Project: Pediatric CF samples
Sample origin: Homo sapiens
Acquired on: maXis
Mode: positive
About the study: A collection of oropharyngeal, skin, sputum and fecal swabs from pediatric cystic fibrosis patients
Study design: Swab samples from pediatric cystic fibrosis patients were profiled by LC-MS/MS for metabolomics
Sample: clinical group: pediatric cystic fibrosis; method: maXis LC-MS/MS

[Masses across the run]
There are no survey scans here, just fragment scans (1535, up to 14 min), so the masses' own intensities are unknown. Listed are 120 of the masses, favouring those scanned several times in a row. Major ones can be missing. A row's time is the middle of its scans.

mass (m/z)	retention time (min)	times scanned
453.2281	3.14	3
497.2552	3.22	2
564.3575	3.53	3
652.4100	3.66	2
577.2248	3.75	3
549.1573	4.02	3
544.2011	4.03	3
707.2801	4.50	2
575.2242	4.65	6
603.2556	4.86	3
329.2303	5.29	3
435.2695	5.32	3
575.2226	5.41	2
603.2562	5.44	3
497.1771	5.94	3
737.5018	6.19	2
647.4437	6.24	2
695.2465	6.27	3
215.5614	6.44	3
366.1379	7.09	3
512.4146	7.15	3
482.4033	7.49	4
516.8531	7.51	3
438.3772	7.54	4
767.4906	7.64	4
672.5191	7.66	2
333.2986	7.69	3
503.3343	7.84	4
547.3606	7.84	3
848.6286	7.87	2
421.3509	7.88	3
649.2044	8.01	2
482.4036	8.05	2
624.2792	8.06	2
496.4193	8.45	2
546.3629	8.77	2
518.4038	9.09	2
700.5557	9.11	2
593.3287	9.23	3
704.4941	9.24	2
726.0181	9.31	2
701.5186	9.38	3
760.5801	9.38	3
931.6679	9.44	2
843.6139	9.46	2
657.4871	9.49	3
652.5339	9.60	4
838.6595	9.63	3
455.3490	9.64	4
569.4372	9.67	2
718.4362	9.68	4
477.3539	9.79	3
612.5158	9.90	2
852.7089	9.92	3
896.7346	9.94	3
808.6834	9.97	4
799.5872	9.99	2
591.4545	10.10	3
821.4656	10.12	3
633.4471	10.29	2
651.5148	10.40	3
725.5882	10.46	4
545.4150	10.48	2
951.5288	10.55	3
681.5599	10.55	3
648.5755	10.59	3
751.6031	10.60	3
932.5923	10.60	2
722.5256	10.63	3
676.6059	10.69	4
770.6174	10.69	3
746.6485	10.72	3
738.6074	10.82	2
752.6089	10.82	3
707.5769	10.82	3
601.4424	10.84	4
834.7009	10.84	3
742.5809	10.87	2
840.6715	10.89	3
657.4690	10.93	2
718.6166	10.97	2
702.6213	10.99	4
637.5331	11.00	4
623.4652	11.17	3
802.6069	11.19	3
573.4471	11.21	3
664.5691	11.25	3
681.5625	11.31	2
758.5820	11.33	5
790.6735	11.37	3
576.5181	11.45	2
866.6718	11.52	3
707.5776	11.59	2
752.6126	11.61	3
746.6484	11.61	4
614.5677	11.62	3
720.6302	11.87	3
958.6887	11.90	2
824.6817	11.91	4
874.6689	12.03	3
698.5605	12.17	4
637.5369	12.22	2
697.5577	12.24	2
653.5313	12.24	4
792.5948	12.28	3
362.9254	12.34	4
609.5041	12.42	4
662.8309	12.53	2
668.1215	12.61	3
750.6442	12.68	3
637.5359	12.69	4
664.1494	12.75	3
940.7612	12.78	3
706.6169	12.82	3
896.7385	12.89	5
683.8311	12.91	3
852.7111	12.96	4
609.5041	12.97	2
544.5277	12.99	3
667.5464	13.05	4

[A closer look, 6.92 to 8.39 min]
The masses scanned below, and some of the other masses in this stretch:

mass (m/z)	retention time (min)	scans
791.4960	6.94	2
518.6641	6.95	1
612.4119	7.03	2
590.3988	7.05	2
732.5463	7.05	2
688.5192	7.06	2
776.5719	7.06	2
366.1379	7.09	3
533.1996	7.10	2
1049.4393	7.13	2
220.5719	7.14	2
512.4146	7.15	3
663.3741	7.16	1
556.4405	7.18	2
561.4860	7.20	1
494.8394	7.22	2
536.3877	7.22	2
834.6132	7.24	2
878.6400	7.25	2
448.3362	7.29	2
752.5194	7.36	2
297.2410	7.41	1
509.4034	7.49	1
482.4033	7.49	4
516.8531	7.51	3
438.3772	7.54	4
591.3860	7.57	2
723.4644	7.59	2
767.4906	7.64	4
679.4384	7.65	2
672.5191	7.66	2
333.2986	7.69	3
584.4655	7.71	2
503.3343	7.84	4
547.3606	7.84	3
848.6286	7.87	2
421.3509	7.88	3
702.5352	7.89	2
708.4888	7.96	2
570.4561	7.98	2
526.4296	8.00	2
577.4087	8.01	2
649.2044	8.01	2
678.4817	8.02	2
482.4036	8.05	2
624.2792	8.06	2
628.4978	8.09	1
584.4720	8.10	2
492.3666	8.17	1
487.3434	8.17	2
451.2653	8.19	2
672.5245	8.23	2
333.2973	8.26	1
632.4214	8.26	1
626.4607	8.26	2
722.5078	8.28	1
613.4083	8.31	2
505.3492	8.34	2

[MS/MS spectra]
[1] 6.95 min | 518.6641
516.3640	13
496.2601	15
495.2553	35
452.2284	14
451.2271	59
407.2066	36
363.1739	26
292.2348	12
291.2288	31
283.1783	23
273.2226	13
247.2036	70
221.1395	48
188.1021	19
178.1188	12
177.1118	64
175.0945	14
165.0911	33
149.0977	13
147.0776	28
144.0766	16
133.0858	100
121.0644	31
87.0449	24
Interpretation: Fragments with one fitting formula: 165.0911 C10H13O2+, 133.0858 C6H13O3+, 121.0644 C8H9O+. Possible markers: 133.0858 (polyethylene glycol unit).

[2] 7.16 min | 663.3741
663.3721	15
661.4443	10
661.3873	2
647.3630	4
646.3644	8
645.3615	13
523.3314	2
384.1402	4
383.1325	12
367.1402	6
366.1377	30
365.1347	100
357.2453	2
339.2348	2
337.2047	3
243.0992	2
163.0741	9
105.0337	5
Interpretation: Level 4: C40H49F3N2O3 | [M+H]+.
Annotated peaks:
- 163.0741: C10H11O2+
- 645.3615: C40H48F3N2O2+ loss of H2O
- 663.3721: C40H50F3N2O3+ precursor

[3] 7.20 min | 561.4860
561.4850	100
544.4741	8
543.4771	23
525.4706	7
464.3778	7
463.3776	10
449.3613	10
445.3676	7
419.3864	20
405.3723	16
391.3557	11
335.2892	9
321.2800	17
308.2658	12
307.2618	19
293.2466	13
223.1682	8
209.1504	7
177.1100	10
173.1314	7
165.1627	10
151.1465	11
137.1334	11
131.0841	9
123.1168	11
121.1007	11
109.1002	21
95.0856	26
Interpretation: Composition C36H65O4+; not identified further. Class: Fatty Acyls.
Annotated peaks:
- 95.0856: C7H11+
- 109.1002: C8H13+
- 121.1007: C9H13+
- 123.1168: C9H15+
- 165.1627: C12H21+
- 173.1314: C13H17+
- 223.1682: C14H23O2+
- 293.2466: C19H33O2+
- 307.2618: C20H35O2+
- 391.3557: C26H47O2+
- 405.3723: C27H49O2+
- 419.3864: C28H51O2+
- 445.3676: C29H49O3+
- 449.3613: C28H49O4+
- 463.3776: C29H51O4+ loss of C7H14
- 543.4771: C36H63O3+ loss of H2O
- 561.4850: C36H65O4+ precursor

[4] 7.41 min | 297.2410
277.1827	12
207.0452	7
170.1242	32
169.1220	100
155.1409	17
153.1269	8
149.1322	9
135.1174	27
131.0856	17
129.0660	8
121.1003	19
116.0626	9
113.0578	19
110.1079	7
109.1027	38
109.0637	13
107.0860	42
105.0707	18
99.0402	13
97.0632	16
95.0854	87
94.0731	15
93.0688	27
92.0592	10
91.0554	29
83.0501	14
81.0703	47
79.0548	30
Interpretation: Composition C18H33O3+; not identified further.
Annotated peaks:
- 79.0548: C6H7+
- 81.0703: C6H9+
- 93.0688: C7H9+
- 95.0854: C7H11+
- 107.0860: C8H11+
- 109.0637: C7H9O+
- 121.1003: C9H13+
- 131.0856: C10H11+
- 135.1174: C10H15+
- 149.1322: C11H17+
- 153.1269: C10H17O+
- 169.1220: C10H17O2+

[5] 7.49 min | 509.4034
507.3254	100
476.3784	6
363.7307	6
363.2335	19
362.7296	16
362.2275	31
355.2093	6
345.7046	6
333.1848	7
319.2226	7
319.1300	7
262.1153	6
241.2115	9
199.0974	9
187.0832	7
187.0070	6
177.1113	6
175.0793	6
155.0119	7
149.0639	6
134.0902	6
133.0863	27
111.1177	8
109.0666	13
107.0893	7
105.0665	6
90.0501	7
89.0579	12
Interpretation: Ion formula probably C27H57O8+. Another ion of the same compound would help confirm this. Some main peaks are unassigned, so the spectrum may be mixed.

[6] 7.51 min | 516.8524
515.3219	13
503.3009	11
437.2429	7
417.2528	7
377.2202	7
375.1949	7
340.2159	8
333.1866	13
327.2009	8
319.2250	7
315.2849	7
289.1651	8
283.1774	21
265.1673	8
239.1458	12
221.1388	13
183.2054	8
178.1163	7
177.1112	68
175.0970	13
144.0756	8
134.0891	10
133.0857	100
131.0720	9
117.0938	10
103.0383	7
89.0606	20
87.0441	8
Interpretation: Fragments with one fitting formula: 144.0756 C5H10N3O2+, 133.0857 C6H13O3+, 103.0383 C4H7O3+, 87.0441 C4H7O2+. Possible markers: 133.0857 (polyethylene glycol unit).

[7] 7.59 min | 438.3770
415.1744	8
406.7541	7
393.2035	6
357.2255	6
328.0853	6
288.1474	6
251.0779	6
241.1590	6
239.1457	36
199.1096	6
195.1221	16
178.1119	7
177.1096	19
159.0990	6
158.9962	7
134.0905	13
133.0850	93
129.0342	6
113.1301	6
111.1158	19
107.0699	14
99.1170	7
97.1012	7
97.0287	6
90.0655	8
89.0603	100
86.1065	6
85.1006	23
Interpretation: C23H52NO6+; most likely C23H48O6 as [M+NH4]+. No structure assigned. Class: Organooxygen compounds.
Annotated peaks:
- 85.1006: C6H13+
- 97.0287: C5H5O2+
- 97.1012: C7H13+
- 99.1170: C7H15+
- 107.0699: C4H11O3+
- 111.1158: C8H15+
- 195.1221: C8H19O5+

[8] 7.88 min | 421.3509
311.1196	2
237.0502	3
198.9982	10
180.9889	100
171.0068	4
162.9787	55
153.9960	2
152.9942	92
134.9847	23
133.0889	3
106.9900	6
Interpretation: Ion formula probably C23H49O6+. Another ion of the same compound would help confirm this. Some main peaks are unassigned, so the spectrum may be mixed.

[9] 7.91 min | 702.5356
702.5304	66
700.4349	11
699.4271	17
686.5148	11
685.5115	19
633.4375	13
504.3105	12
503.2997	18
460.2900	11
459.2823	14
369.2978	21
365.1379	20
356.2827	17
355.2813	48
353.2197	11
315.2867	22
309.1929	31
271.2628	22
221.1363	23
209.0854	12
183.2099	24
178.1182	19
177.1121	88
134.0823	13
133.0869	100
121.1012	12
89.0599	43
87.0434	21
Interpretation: Ion formula probably C35H76NO12+.

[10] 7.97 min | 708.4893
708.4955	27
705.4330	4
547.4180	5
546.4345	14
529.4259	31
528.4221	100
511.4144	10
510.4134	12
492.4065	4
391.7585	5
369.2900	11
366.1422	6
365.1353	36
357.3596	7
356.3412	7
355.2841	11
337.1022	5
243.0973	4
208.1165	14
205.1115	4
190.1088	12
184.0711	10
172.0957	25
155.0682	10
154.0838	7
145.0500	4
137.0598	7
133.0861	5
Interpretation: Neutral losses: C6H10O5 to 546.4345. Fragments with one fitting formula: 137.0598 C8H9O2+.

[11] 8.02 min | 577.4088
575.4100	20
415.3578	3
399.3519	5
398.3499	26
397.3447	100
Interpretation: Ion formula probably C34H57O7+. This scan alone may not settle the call.
Ranked candidates for C34H56O7 [M+H]+:
- 0.11 CC(C)C(C)CCC(C)C1CCC2C3CC=C4CC(OC5OC(CO)C(O)C(O)C5O)CCC4(C)C3C(=O)CC12C
- 0.07 CC1CCC2(CC3CC4C5CCC6CC(OC7OC(CO)C(O)C(O)C7O)CCC6(C)C5CCC4(C)C3C2C)OC1
- 0.82 something else
Annotated peaks:
- 397.3447: C28H45O+

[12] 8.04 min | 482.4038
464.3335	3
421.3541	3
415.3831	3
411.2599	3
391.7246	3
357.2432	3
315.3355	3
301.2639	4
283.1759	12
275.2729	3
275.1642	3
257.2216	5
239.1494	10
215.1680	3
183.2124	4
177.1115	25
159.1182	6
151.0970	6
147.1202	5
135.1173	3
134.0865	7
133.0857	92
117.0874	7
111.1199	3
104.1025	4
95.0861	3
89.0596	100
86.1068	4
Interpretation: Fragments with one fitting formula: 133.0857 C6H13O3+, 89.0596 C4H9O2+. Possible markers: 133.0857 (polyethylene glycol unit), 89.0596 (polyethylene glycol unit).

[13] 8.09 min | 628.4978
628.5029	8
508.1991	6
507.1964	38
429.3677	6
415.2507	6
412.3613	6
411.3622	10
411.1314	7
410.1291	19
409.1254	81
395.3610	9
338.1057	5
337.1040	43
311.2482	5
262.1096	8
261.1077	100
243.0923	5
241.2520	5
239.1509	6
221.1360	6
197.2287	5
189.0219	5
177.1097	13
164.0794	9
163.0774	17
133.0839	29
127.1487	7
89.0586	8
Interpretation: Ion formula probably C32H70NO10+. This scan alone may not settle the call. Some main peaks are unassigned, so the spectrum may be mixed.

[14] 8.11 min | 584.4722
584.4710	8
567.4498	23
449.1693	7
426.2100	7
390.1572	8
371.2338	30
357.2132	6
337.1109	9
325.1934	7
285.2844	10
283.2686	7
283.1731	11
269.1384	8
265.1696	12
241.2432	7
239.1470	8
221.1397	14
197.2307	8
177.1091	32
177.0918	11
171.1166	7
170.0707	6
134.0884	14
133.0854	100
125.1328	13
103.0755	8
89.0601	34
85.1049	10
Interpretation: [M+NH4]+ of C30H62O9; a weak lead is CCCCCCCCCCCCCCOCCOCCOCCOCCOCCOCCOCCOCCO or something close to it. Class: Organooxygen compounds.
Annotated peaks:
- 89.0601: C4H9O2+
- 103.0755: C5H11O2+
- 125.1328: C9H17+
- 133.0854: C6H13O3+
- 171.1166: C13H15+
- 221.1397: C13H19NO2+•
- 239.1470: C10H23O6+
- 269.1384: C14H21O5+
- 283.1731: C12H27O7+
- 584.4710: C30H66NO9+ precursor

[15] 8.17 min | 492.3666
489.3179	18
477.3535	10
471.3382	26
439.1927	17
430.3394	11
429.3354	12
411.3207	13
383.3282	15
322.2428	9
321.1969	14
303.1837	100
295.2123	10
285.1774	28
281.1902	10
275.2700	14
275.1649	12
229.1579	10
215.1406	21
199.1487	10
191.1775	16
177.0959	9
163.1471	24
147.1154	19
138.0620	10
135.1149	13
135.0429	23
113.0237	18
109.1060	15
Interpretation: Ion formula probably C29H50NO5+.

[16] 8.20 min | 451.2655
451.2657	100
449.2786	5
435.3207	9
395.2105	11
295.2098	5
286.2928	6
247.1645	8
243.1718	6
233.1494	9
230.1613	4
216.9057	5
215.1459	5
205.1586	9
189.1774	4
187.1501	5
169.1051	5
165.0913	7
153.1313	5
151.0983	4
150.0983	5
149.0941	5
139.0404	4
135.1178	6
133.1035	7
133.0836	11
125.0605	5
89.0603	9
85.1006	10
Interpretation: Ion formula probably C23H40NaO7+. Another ion of the same compound would help confirm this.

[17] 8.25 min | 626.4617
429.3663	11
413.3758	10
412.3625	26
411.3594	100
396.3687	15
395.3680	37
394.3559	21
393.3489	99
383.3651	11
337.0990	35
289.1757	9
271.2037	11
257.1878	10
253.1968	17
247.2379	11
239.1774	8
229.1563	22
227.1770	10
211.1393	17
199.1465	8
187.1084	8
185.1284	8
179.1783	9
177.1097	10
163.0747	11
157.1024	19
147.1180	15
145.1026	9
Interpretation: Ion formula probably C35H64NO8+. This scan alone may not settle the call.

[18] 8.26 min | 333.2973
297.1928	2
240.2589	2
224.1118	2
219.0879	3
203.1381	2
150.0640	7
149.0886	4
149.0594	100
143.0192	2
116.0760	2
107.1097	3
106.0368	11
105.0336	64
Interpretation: Formula candidates: C19H41O4+ 0.21.

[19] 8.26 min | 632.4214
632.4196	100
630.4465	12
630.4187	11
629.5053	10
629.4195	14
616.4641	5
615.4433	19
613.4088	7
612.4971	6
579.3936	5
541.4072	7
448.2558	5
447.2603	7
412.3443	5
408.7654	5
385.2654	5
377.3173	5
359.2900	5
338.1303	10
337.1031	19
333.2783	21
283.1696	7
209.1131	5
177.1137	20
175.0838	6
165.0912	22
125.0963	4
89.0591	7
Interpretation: Fragments with one fitting formula: 165.0912 C10H13O2+, 125.0963 C8H13O+, 89.0591 C4H9O2+. Possible markers: 89.0591 (polyethylene glycol unit).

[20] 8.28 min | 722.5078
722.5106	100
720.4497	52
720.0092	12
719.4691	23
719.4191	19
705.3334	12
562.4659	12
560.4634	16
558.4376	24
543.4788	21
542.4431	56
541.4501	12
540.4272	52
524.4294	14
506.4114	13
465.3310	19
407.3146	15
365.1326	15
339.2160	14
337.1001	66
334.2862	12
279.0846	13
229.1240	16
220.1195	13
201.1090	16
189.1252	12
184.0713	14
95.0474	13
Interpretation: Neutral losses: C6H12O6 to 542.4431.

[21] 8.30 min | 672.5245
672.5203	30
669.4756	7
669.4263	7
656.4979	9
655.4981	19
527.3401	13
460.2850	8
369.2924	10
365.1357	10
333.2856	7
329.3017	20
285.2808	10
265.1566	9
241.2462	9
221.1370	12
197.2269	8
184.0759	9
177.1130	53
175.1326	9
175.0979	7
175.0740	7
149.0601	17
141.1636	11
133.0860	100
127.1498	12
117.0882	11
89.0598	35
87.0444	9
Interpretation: [M+NH4]+ of C34H70O11; a weak lead is CCCCCCCCCCCCCCOCCOCCOCCOCCOCCOCCOCCOCCOCCOCCO or something close to it. Class: Organooxygen compounds.
Ranked candidates for C34H70O11 [M+NH4]+:
- 0.38 CCCCCCCCCCCCCCOCCOCCOCCOCCOCCOCCOCCOCCOCCOCCO
- 0.14 CCCCCCCOCCOCCOCCOCCOCCOCCOCCOCCOCCOCCOCCCCCCC
- 0.03 CCCCCCCCOCCOCCOCCOCCOCCOCCOCCOCCOCCOCCOCCCCCC
- 0.45 something else
Annotated peaks:
- 87.0444: C4H7O2+
- 89.0598: C4H9O2+
- 133.0860: C6H13O3+
- 141.1636: C10H21+
- 149.0601: C9H9O2+
- 175.0740: C11H11O2+
- 175.1326: C9H19O3+
- 184.0759: C12H10NO+
- 197.2269: C14H29+
- 221.1370: C10H21O5+
- 265.1566: C19H21O+
- 655.4981: C34H71O11+ loss of NH3
- 672.5203: C34H74NO11+ precursor

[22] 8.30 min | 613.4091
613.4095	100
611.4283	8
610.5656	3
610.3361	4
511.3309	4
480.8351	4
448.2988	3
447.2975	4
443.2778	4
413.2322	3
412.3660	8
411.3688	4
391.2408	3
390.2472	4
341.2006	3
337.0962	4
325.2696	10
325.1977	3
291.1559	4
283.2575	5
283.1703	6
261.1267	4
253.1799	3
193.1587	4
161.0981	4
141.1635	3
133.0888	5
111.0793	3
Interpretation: Ion formula probably C35H58NaO7+. This scan alone may not settle the call.

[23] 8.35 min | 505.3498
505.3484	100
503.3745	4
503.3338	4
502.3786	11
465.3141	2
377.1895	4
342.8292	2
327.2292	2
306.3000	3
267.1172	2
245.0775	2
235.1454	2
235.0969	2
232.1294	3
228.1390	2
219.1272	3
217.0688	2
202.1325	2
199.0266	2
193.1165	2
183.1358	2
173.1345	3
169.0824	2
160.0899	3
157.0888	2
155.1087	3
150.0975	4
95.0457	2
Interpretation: Ion formula probably C30H49O6+. This scan alone may not settle the call.

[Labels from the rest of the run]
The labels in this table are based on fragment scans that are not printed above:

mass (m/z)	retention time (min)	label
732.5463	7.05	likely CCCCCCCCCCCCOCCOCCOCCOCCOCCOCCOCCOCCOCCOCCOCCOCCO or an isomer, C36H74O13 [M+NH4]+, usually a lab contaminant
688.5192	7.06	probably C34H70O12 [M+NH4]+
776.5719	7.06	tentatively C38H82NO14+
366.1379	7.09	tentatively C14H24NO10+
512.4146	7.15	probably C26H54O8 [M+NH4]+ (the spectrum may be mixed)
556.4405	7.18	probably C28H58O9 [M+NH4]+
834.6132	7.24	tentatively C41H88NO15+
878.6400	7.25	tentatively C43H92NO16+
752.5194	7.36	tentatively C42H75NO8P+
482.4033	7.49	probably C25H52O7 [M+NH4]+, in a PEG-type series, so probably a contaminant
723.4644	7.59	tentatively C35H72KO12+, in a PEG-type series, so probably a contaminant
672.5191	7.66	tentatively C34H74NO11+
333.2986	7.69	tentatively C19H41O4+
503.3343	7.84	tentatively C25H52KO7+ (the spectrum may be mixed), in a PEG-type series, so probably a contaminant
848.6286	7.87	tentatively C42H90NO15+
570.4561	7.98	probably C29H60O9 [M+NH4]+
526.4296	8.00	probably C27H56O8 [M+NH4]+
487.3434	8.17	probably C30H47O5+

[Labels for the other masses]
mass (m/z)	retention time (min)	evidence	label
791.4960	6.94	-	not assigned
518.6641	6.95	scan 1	not assigned
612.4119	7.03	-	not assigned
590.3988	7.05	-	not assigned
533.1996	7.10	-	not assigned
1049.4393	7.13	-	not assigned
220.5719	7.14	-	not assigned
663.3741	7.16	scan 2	probably C40H49F3N2O3 [M+H]+
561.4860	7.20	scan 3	C36H65O4+
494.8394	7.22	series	likely an ethoxylated polymer, one of a series with steps of C2H4O
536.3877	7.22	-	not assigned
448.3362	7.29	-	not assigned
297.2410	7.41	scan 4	C18H33O3+
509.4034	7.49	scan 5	tentatively C27H57O8+ (the spectrum may be mixed)
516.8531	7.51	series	likely an ethoxylated polymer, one of a series with steps of C2H4O
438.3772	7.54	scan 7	probably C23H48O6 [M+NH4]+, in a PEG-type series, so probably a contaminant
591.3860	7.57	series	likely an ethoxylated polymer, one of a series with steps of C2H4O
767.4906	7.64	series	likely an ethoxylated polymer, one of a series with steps of C2H4O
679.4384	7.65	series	likely an ethoxylated polymer, one of a series with steps of C2H4O
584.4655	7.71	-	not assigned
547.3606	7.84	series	likely an ethoxylated polymer, one of a series with steps of C2H4O
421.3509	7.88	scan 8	tentatively C23H49O6+ (the spectrum may be mixed)
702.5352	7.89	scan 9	tentatively C35H76NO12+
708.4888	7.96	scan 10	not assigned
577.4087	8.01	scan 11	tentatively C34H57O7+
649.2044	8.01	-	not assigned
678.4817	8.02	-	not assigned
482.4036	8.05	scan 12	not assigned
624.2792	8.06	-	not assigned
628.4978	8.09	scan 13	tentatively C32H70NO10+ (the spectrum may be mixed), in a PEG-type series, so probably a contaminant
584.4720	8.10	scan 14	tentatively CCCCCCCCCCCCCCOCCOCCOCCOCCOCCOCCOCCOCCO or an isomer, C30H62O9 [M+NH4]+, usually a lab contaminant
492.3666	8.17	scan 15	tentatively C29H50NO5+
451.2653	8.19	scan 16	tentatively C23H40NaO7+
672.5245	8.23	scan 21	tentatively CCCCCCCCCCCCCCOCCOCCOCCOCCOCCOCCOCCOCCOCCOCCO or an isomer, C34H70O11 [M+NH4]+, usually a lab contaminant
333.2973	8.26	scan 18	not assigned
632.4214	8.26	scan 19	not assigned
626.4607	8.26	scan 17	tentatively C35H64NO8+
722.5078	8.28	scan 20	not assigned
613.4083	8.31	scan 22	tentatively C35H58NaO7+
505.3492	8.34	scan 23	tentatively C30H49O6+